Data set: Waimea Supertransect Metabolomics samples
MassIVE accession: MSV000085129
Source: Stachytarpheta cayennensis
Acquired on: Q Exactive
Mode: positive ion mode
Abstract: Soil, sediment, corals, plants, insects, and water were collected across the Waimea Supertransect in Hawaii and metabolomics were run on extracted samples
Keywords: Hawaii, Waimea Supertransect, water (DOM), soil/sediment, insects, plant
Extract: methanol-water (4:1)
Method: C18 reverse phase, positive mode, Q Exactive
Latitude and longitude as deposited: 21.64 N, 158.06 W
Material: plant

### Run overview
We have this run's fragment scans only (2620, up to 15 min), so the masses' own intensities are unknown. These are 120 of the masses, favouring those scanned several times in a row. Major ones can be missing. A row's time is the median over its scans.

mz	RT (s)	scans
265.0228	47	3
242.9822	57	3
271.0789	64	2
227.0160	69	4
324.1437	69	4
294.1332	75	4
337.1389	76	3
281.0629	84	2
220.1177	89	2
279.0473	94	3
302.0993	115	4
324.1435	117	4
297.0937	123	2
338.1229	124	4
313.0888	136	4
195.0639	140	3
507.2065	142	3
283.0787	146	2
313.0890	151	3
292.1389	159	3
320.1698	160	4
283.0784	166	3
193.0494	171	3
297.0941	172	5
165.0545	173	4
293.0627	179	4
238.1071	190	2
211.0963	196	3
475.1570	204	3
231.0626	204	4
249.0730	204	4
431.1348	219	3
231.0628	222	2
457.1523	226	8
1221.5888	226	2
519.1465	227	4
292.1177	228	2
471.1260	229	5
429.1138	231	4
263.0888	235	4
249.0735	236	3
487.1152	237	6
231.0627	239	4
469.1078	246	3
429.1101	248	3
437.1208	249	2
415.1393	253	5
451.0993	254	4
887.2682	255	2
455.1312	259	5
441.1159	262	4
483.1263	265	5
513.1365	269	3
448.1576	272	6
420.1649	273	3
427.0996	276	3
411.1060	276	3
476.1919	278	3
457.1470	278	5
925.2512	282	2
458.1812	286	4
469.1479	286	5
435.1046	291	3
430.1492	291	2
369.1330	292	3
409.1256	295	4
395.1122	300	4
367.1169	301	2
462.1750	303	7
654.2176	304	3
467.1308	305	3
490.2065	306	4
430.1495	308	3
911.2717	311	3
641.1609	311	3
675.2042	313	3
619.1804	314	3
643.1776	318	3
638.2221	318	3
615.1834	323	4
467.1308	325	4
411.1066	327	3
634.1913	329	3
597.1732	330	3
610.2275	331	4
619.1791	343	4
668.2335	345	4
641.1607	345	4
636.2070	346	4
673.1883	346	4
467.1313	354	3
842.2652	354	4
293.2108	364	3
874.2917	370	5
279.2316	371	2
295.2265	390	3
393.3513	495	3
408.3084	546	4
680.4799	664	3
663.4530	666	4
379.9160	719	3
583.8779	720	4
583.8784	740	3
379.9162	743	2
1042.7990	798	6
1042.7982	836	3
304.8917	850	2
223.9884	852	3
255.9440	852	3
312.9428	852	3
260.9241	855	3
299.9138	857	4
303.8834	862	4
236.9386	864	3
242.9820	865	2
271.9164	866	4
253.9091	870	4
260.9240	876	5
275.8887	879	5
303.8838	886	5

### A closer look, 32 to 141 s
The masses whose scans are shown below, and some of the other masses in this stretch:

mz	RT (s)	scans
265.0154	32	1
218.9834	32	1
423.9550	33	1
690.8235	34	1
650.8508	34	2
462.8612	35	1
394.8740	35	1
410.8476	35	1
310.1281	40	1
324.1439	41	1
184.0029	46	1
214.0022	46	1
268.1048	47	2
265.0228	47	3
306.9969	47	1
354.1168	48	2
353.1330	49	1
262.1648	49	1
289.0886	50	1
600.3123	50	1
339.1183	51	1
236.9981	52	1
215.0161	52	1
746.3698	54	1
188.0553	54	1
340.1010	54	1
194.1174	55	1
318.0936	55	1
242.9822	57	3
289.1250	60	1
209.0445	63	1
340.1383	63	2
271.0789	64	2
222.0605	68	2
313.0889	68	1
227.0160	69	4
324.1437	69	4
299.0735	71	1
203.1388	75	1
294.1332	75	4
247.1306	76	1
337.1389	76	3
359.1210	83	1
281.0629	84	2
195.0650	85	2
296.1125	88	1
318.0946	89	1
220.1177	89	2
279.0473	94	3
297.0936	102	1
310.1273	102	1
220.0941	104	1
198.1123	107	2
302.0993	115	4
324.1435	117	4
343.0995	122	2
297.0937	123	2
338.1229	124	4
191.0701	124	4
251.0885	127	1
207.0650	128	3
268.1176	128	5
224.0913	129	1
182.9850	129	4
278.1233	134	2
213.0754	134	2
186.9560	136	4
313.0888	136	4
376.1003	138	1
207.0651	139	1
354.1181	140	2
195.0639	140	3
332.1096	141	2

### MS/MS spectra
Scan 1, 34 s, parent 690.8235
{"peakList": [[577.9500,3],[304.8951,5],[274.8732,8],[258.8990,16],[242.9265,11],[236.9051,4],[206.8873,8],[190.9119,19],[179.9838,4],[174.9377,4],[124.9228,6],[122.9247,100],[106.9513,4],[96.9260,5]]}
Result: Likely inorganic or metal-containing ion. Estimated probability 0.80.

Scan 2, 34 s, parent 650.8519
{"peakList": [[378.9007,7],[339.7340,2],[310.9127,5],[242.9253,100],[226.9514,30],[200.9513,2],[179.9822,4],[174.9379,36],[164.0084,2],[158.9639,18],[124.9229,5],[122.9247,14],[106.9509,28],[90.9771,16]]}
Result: Likely inorganic or metal-containing ion. Estimated probability 0.80.

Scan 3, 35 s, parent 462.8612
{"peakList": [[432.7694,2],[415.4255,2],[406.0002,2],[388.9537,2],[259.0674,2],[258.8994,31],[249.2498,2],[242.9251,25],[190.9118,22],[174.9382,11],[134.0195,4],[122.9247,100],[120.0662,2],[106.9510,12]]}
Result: Likely inorganic or metal-containing ion. Estimated probability 0.80.

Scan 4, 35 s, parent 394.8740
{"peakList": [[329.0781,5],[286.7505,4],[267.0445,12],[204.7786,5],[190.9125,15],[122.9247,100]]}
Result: Likely inorganic or metal-containing ion. Estimated probability 0.65.

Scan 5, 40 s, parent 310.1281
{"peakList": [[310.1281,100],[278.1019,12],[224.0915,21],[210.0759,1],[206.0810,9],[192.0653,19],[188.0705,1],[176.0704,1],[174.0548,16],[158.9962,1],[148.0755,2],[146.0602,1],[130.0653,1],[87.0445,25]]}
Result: Likely formula C15H19NO6 ([M+H]+, ion C15H20NO6+). Estimated probability 0.73.
Peaks:
  m/z 87.0445 C4H7O2+
  m/z 148.0755 C9H10NO+
  m/z 174.0548 C10H8NO2+
  m/z 176.0704 C10H10NO2+
  m/z 188.0705 C11H10NO2+
  m/z 192.0653 C10H10NO3+
  m/z 206.0810 C11H12NO3+
  m/z 210.0759 C10H12NO4+
  m/z 224.0915 C11H14NO4+ (C4H6O2 lost)
  m/z 278.1019 C14H16NO5+ (CH4O lost)
  m/z 310.1281 C15H20NO6+ (precursor)

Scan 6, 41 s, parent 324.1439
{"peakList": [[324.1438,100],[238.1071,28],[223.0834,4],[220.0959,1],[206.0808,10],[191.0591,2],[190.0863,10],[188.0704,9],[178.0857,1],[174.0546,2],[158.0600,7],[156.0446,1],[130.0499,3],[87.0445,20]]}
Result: Tentative composition C16H22NO6+. Estimated probability 0.82.
Peaks:
  m/z 87.0445 C4H7O2+
  m/z 130.0499 C5H8NO3+
  m/z 156.0446 C10H6NO+
  m/z 158.0600 C10H8NO+
  m/z 174.0546 C10H8NO2+
  m/z 188.0704 C11H10NO2+
  m/z 190.0863 C11H12NO2+
  m/z 206.0808 C11H12NO3+
  m/z 223.0834 C11H13NO4+•
  m/z 238.1071 C12H16NO4+ (C4H6O2 lost)
  m/z 324.1438 C16H22NO6+ (precursor)

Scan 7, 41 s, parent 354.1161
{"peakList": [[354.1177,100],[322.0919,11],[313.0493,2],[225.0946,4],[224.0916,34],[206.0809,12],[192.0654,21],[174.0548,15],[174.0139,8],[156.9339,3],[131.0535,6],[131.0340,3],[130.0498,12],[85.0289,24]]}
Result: Likely formula C14H21NO8 ([M+Na]+, ion C14H21NNaO8+). This ion alone may not settle the call. Estimated probability 0.72.
Peaks:
  m/z 85.0289 C4H5O2+
  m/z 130.0498 C5H8NO3+
  m/z 131.0340 C5H7O4+
  m/z 174.0548 C10H8NO2+
  m/z 192.0654 C10H10NO3+
  m/z 206.0809 C11H12NO3+
  m/z 224.0916 C11H14NO4+
  m/z 354.1177 C14H21NNaO8+ (precursor)

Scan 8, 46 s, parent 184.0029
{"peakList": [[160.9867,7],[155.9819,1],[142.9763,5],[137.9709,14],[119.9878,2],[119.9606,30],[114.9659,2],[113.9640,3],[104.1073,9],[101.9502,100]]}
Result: Likely inorganic or metal-containing ion. Estimated probability 0.80.

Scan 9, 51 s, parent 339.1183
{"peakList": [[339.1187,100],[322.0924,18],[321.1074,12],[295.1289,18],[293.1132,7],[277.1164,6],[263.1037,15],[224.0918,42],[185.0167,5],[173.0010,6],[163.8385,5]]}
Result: Composition C15H19N2O7+; not identified further. Estimated probability 0.99.
Peaks:
  m/z 224.0918 C11H14NO4+
  m/z 263.1037 C13H15N2O4+ (C2H4O3 lost)
  m/z 293.1132 C14H17N2O5+ (CH2O2 lost)
  m/z 295.1289 C14H19N2O5+ (CO2 lost)
  m/z 322.0924 C15H16NO7+ (NH3 lost)
  m/z 339.1187 C15H19N2O7+ (precursor)

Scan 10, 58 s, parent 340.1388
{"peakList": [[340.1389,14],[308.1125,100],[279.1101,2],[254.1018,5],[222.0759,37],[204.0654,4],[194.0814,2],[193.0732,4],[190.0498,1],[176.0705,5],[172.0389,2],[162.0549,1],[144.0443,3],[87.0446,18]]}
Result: Composition C16H22NO7+; not identified further. Estimated probability 0.92.
Peaks:
  m/z 87.0446 C4H7O2+
  m/z 176.0705 C10H10NO2+
  m/z 204.0654 C11H10NO3+
  m/z 222.0759 C11H12NO4+
  m/z 254.1018 C12H16NO5+ (C4H6O2 lost)
  m/z 308.1125 C15H18NO6+ (CH4O lost)
  m/z 340.1389 C16H22NO7+ (precursor)

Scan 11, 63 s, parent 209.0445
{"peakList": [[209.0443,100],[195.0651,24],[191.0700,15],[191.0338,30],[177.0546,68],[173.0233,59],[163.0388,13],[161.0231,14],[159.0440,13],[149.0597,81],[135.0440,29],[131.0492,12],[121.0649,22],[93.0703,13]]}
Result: Composition C10H9O5+; not identified further. Estimated probability 0.99.
Peaks:
  m/z 93.0703 C7H9+
  m/z 121.0649 C8H9O+ (C2O4 lost)
  m/z 131.0492 C9H7O+ (CH2O4 lost)
  m/z 135.0440 C8H7O2+ (C2H2O3 lost)
  m/z 161.0231 C9H5O3+ (CH4O2 lost)
  m/z 163.0388 C9H7O3+ (CH2O2 lost)
  m/z 191.0338 C10H7O4+ (H2O lost)
  m/z 209.0443 C10H9O5+ (precursor)

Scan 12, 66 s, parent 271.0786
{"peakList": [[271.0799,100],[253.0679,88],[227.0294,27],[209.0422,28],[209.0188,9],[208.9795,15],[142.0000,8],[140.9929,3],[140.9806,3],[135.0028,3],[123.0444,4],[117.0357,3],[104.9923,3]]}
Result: Tentative composition C10H16NaO7+. This ion alone may not settle the call. Estimated probability 0.61.
Peaks:
  m/z 123.0444 C7H7O2+
  m/z 209.0422 C8H10NaO5+ (C2H6O2 lost)
  m/z 253.0679 C10H14NaO6+ (H2O lost)
  m/z 271.0799 C10H16NaO7+ (precursor)

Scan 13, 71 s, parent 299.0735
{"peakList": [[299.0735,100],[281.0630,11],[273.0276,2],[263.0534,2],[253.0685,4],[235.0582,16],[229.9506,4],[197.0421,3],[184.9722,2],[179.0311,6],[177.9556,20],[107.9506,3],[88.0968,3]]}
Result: Tentative composition C11H16NaO8+. This ion alone may not settle the call. Estimated probability 0.56.
Peaks:
  m/z 179.0311 C7H8NaO4+
  m/z 197.0421 C7H10NaO5+
  m/z 235.0582 C10H12NaO5+ (CH2O2 + H2O lost)
  m/z 253.0685 C10H14NaO6+ (CH2O2 lost)
  m/z 281.0630 C11H14NaO7+ (H2O lost)
  m/z 299.0735 C11H16NaO8+ (precursor)

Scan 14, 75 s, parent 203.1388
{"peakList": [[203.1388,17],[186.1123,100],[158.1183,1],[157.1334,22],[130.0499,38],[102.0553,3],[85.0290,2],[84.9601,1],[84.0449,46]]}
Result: Likely formula C9H18N2O3 ([M+H]+, ion C9H19N2O3+). Estimated probability 0.98. Likely class: Carboxylic acids and derivatives.
Peaks:
  m/z 84.0449 C4H6NO+
  m/z 130.0499 C5H8NO3+ (C4H11N lost)
  m/z 157.1334 C8H17N2O+ (CH2O2 lost)
  m/z 186.1123 C9H16NO3+ (NH3 lost)
  m/z 203.1388 C9H19N2O3+ (precursor)

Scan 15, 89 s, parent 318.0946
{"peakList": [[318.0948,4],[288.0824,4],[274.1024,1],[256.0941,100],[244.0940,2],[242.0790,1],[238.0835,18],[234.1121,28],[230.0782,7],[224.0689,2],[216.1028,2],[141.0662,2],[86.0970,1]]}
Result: Composition C14H17NNaO6+; not identified further. This ion alone may not settle the call. Estimated probability 0.98.
Peaks:
  m/z 234.1121 C13H16NO3+ (CHNaO3 lost)
  m/z 238.0835 C13H13NNaO2+ (CH4O4 lost)
  m/z 256.0941 C13H15NNaO3+ (CH2O3 lost)
  m/z 318.0948 C14H17NNaO6+ (precursor)

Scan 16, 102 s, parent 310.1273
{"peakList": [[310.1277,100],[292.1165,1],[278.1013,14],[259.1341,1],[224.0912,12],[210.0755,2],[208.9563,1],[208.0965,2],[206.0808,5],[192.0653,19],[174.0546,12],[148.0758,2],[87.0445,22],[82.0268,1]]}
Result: Likely formula C15H19NO6 ([M+H]+, ion C15H20NO6+). Estimated probability 0.72.
Peaks:
  m/z 87.0445 C4H7O2+
  m/z 148.0758 C9H10NO+
  m/z 174.0546 C10H8NO2+
  m/z 192.0653 C10H10NO3+
  m/z 206.0808 C11H12NO3+
  m/z 208.0965 C11H14NO3+
  m/z 210.0755 C10H12NO4+
  m/z 224.0912 C11H14NO4+ (C4H6O2 lost)
  m/z 310.1277 C15H20NO6+ (precursor)

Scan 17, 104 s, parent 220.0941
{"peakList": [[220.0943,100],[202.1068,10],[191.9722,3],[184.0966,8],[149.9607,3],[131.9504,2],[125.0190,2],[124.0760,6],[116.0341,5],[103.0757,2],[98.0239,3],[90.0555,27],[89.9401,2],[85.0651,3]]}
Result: Composition C10H15NNaO3+; not identified further. This ion alone may not settle the call. Estimated probability 0.97.
Peaks:
  m/z 85.0651 C5H9O+
  m/z 90.0555 C3H8NO2+
  m/z 98.0239 C4H4NO2+
  m/z 103.0757 C5H11O2+
  m/z 116.0341 C4H6NO3+
  m/z 124.0760 C7H10NO+ (C3H5NaO2 lost)
  m/z 184.0966 C9H14NO3+ (CHNa lost)
  m/z 220.0943 C10H15NNaO3+ (precursor)

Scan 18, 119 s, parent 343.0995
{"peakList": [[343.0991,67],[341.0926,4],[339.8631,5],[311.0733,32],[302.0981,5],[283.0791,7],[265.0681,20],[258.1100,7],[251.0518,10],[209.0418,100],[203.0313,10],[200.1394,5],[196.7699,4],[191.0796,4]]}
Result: Likely formula C13H20O9 ([M+Na]+, ion C13H20NaO9+). Estimated probability 0.78.
Peaks:
  m/z 209.0418 C8H10NaO5+
  m/z 265.0681 C11H14NaO6+ (C2H6O3 lost)
  m/z 283.0791 C11H16NaO7+ (C2H4O2 lost)
Chance of each structure for C13H20O9 [M+Na]+:
  COC1OC(CO)C(OC(C)=O)C(OC(C)=O)C1OC(C)=O, p=0.07
  COC1OC(COC(C)=O)C(O)C(OC(C)=O)C1OC(C)=O, p=0.05
  COC1(C(C)=O)OC(CO)C(O)C(O)C1(OC(C)=O)C(C)=O, p=0.04
  other, p=0.84

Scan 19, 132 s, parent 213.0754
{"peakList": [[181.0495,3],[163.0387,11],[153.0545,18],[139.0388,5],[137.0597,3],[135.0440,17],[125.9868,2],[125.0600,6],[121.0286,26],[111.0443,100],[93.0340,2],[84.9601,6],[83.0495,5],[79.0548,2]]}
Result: Composition C10H13O5+; not identified further. Estimated probability 1.00.
Peaks:
  m/z 83.0495 C5H7O+
  m/z 111.0443 C6H7O2+
  m/z 121.0286 C7H5O2+ (C3H8O3 lost)
  m/z 125.0600 C7H9O2+ (C3H4O3 lost)
  m/z 135.0440 C8H7O2+ (C2H6O3 lost)
  m/z 139.0388 C7H7O3+ (C3H6O2 lost)
  m/z 153.0545 C8H9O3+ (C2H4O2 lost)
  m/z 163.0387 C9H7O3+

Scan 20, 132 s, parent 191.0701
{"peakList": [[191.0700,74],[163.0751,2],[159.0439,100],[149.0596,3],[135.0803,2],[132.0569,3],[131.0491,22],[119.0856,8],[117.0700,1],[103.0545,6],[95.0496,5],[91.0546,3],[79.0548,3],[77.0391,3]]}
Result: Composition C11H11O3+; not identified further. Estimated probability 1.00.
Peaks:
  m/z 95.0496 C6H7O+ (C5H4O2 lost)
  m/z 103.0545 C8H7+ (C3H4O3 lost)
  m/z 119.0856 C9H11+ (C2O3 lost)
  m/z 131.0491 C9H7O+ (C2H4O2 lost)
  m/z 159.0439 C10H7O2+ (CH4O lost)
  m/z 191.0700 C11H11O3+ (precursor)

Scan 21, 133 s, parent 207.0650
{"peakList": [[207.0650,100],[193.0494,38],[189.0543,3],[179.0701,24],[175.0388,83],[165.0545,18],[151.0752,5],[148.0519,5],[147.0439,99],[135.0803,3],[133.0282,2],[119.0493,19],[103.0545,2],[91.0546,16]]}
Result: Composition C11H11O4+; not identified further. Estimated probability 1.00.
Peaks:
  m/z 91.0546 C7H7+
  m/z 119.0493 C8H7O+ (C3H4O3 lost)
  m/z 147.0439 C9H7O2+ (C2H4O2 lost)
  m/z 151.0752 C9H11O2+ (C2O2 lost)
  m/z 165.0545 C9H9O3+ (C2H2O lost)
  m/z 175.0388 C10H7O3+ (CH4O lost)
  m/z 179.0701 C10H11O3+ (CO lost)
  m/z 193.0494 C10H9O4+ (CH2 lost)
  m/z 207.0650 C11H11O4+ (precursor)

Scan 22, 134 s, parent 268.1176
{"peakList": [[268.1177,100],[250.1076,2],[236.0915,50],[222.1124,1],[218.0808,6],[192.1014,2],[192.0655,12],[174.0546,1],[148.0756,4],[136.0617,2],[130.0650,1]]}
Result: Likely formula C13H17NO5 ([M+H]+, ion C13H18NO5+). Estimated probability 0.97.
Peaks:
  m/z 136.0617 C4H10NO4+
  m/z 148.0756 C9H10NO+
  m/z 192.0655 C10H10NO3+ (C3H8O2 lost)
  m/z 192.1014 C11H14NO2+ (C2H4O3 lost)
  m/z 218.0808 C12H12NO3+
  m/z 236.0915 C12H14NO4+ (CH4O lost)
  m/z 250.1076 C13H16NO4+ (H2O lost)
  m/z 268.1177 C13H18NO5+ (precursor)
Chance of each structure for C13H17NO5 [M+H]+:
  Dimethachlor Metabolite SYN 530561, COCCN(C(=O)CO)c1c(C)cccc1C(=O)O, p=0.43
  COCCCN1CC23C=CC(O2)C(C(=O)O)C3C1=O, p=0.07
  COC(=O)C1=CN(CCO)C(=O)C2C(CO)=CCC12, p=0.06
  other, p=0.44

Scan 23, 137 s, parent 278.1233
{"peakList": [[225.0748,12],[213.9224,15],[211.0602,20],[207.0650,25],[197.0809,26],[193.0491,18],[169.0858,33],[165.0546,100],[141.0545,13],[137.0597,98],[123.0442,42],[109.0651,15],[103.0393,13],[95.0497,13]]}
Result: Likely formula C11H16O7 ([M+NH4]+, ion C11H20NO7+). Estimated probability 0.99.
Peaks:
  m/z 95.0497 C6H7O+
  m/z 103.0393 C4H7O3+
  m/z 109.0651 C7H9O+
  m/z 123.0442 C7H7O2+
  m/z 137.0597 C8H9O2+
  m/z 141.0545 C7H9O3+
  m/z 165.0546 C9H9O3+
  m/z 169.0858 C9H13O3+
  m/z 193.0491 C10H9O4+
  m/z 197.0809 C10H13O4+
  m/z 207.0650 C11H11O4+
  m/z 211.0602 C10H11O5+

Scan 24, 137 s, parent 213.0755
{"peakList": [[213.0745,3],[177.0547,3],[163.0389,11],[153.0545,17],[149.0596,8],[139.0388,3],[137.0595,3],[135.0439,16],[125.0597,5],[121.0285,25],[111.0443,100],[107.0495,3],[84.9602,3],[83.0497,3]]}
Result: Composition C10H13O5+; not identified further. Estimated probability 1.00.
Peaks:
  m/z 111.0443 C6H7O2+
  m/z 121.0285 C7H5O2+ (C3H8O3 lost)
  m/z 125.0597 C7H9O2+ (C3H4O3 lost)
  m/z 135.0439 C8H7O2+ (C2H6O3 lost)
  m/z 149.0596 C9H9O2+ (CH2O2 + H2O lost)
  m/z 153.0545 C8H9O3+ (C2H4O2 lost)
  m/z 163.0389 C9H7O3+
  m/z 213.0745 C10H13O5+ (precursor)

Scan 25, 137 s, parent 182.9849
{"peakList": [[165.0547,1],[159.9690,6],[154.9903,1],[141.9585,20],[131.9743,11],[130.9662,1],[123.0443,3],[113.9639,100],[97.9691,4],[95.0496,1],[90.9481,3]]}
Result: Likely inorganic or metal-containing ion. Estimated probability 0.80.

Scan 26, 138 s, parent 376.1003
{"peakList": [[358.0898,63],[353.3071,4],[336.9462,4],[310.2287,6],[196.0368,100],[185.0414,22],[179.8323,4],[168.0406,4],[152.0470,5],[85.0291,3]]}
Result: Tentative composition C16H19NNaO8+. Estimated probability 0.60.
Peaks:
  m/z 152.0470 C9H7NNa+
  m/z 196.0368 C10H7NNaO2+
  m/z 358.0898 C16H17NNaO7+ (H2O lost)
Chance of each structure for C16H19NO8 [M+Na]+:
  O=C(O)C(O)c1cn(C2OC(CO)C(O)C(O)C2O)c2ccccc12 (in silico), p=0.16
  other, p=0.84

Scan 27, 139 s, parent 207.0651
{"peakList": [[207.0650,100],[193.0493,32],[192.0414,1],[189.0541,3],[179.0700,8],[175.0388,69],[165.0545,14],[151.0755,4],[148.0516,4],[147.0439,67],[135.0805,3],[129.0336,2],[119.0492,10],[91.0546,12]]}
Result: Composition C11H11O4+; not identified further. Estimated probability 1.00.
Peaks:
  m/z 91.0546 C7H7+
  m/z 119.0492 C8H7O+ (C3H4O3 lost)
  m/z 135.0805 C9H11O+ (C2O3 lost)
  m/z 147.0439 C9H7O2+ (C2H4O2 lost)
  m/z 151.0755 C9H11O2+ (C2O2 lost)
  m/z 165.0545 C9H9O3+ (C2H2O lost)
  m/z 175.0388 C10H7O3+ (CH4O lost)
  m/z 179.0700 C10H11O3+ (CO lost)
  m/z 189.0541 C11H9O3+ (H2O lost)
  m/z 193.0493 C10H9O4+ (CH2 lost)
  m/z 207.0650 C11H11O4+ (precursor)

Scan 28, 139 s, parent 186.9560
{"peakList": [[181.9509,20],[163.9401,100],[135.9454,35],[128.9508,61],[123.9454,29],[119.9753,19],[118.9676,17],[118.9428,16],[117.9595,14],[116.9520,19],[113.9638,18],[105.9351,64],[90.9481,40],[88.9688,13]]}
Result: Likely inorganic or metal-containing ion. Estimated probability 0.80.

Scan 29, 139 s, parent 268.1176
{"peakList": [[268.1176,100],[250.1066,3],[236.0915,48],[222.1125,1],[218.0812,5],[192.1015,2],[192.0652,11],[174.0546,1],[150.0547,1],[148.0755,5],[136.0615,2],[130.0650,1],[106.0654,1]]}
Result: Likely formula C13H17NO5 ([M+H]+, ion C13H18NO5+). Estimated probability 0.97.
Peaks:
  m/z 148.0755 C9H10NO+
  m/z 192.0652 C10H10NO3+ (C3H8O2 lost)
  m/z 218.0812 C12H12NO3+
  m/z 236.0915 C12H14NO4+ (CH4O lost)
  m/z 268.1176 C13H18NO5+ (precursor)
Chance of each structure for C13H17NO5 [M+H]+:
  Dimethachlor Metabolite SYN 530561, COCCN(C(=O)CO)c1c(C)cccc1C(=O)O, p=0.43
  COCCCN1CC23C=CC(O2)C(C(=O)O)C3C1=O, p=0.07
  COC(=O)C1=CN(CCO)C(=O)C2C(CO)=CCC12, p=0.06
  other, p=0.44

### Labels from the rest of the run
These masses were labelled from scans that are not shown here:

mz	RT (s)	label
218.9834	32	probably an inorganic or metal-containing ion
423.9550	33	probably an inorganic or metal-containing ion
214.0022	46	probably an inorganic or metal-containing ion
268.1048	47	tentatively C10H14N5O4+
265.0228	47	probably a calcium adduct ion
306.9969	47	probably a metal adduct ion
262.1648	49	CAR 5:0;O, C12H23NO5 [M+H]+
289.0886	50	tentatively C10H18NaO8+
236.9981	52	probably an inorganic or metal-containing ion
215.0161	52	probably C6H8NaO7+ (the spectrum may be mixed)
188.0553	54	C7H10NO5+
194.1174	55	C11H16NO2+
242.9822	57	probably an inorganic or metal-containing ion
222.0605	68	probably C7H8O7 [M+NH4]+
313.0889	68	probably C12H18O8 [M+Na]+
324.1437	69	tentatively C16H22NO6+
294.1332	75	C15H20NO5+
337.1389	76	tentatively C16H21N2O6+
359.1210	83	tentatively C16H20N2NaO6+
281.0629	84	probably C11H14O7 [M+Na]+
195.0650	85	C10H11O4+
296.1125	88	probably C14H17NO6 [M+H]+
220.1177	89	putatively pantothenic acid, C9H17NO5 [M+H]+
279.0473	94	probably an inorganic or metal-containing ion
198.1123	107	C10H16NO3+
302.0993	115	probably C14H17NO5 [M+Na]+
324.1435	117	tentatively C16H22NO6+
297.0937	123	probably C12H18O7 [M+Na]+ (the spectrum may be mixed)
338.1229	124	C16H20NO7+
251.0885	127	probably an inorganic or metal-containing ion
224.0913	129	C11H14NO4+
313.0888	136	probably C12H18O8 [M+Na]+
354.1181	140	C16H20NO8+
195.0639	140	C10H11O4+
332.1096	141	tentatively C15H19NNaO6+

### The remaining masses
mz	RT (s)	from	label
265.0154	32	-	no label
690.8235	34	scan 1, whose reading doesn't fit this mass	no label
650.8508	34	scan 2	probably an inorganic or metal-containing ion
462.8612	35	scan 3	probably an inorganic or metal-containing ion
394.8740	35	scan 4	probably an inorganic or metal-containing ion
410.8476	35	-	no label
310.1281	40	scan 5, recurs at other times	probably C15H19NO6 [M+H]+ (perhaps background, or a peak's tail)
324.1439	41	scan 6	tentatively C16H22NO6+
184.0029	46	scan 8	probably an inorganic or metal-containing ion
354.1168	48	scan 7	probably C14H21NO8 [M+Na]+
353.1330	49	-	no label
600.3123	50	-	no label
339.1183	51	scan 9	C15H19N2O7+
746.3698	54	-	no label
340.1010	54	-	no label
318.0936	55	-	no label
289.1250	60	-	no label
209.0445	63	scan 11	C10H9O5+
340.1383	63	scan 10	C16H22NO7+
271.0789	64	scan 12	tentatively C10H16NaO7+
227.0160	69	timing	probably [M+Na]+ of the molecule that gives 222.0605 (C7H8O7)
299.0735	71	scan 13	tentatively C11H16NaO8+
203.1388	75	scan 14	probably C9H18N2O3 [M+H]+
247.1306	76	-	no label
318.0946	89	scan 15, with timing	probably [M+Na]+ of the molecule that gives 296.1125 (C14H17NO6)
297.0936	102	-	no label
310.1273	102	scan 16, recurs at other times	probably C15H19NO6 [M+H]+ (perhaps background, or a peak's tail)
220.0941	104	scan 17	probably C10H15NNaO3+
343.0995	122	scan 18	probably C13H20O9 [M+Na]+
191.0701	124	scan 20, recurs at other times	C11H11O3+ (perhaps background, or a peak's tail)
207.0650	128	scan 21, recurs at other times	C11H11O4+ (perhaps background, or a peak's tail)
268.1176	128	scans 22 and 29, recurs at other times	probably C13H17NO5 [M+H]+ (perhaps background, or a peak's tail)
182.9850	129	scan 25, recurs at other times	probably an inorganic or metal-containing ion (perhaps background, or a peak's tail)
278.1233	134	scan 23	probably C11H16O7 [M+NH4]+
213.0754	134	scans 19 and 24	C10H13O5+
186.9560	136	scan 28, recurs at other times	probably an inorganic or metal-containing ion (perhaps background, or a peak's tail)
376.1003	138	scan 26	tentatively C16H19NNaO8+
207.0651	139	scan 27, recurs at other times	C11H11O4+ (perhaps background, or a peak's tail)

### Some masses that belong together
- At 68 s, 2 masses probably come from one molecule, C7H8O7: 222.0605 [M+NH4]+ and 227.0160 [M+Na]+.
- At 88 s, 2 masses probably come from one molecule, C14H17NO6: 296.1125 [M+H]+ and 318.0946 [M+Na]+.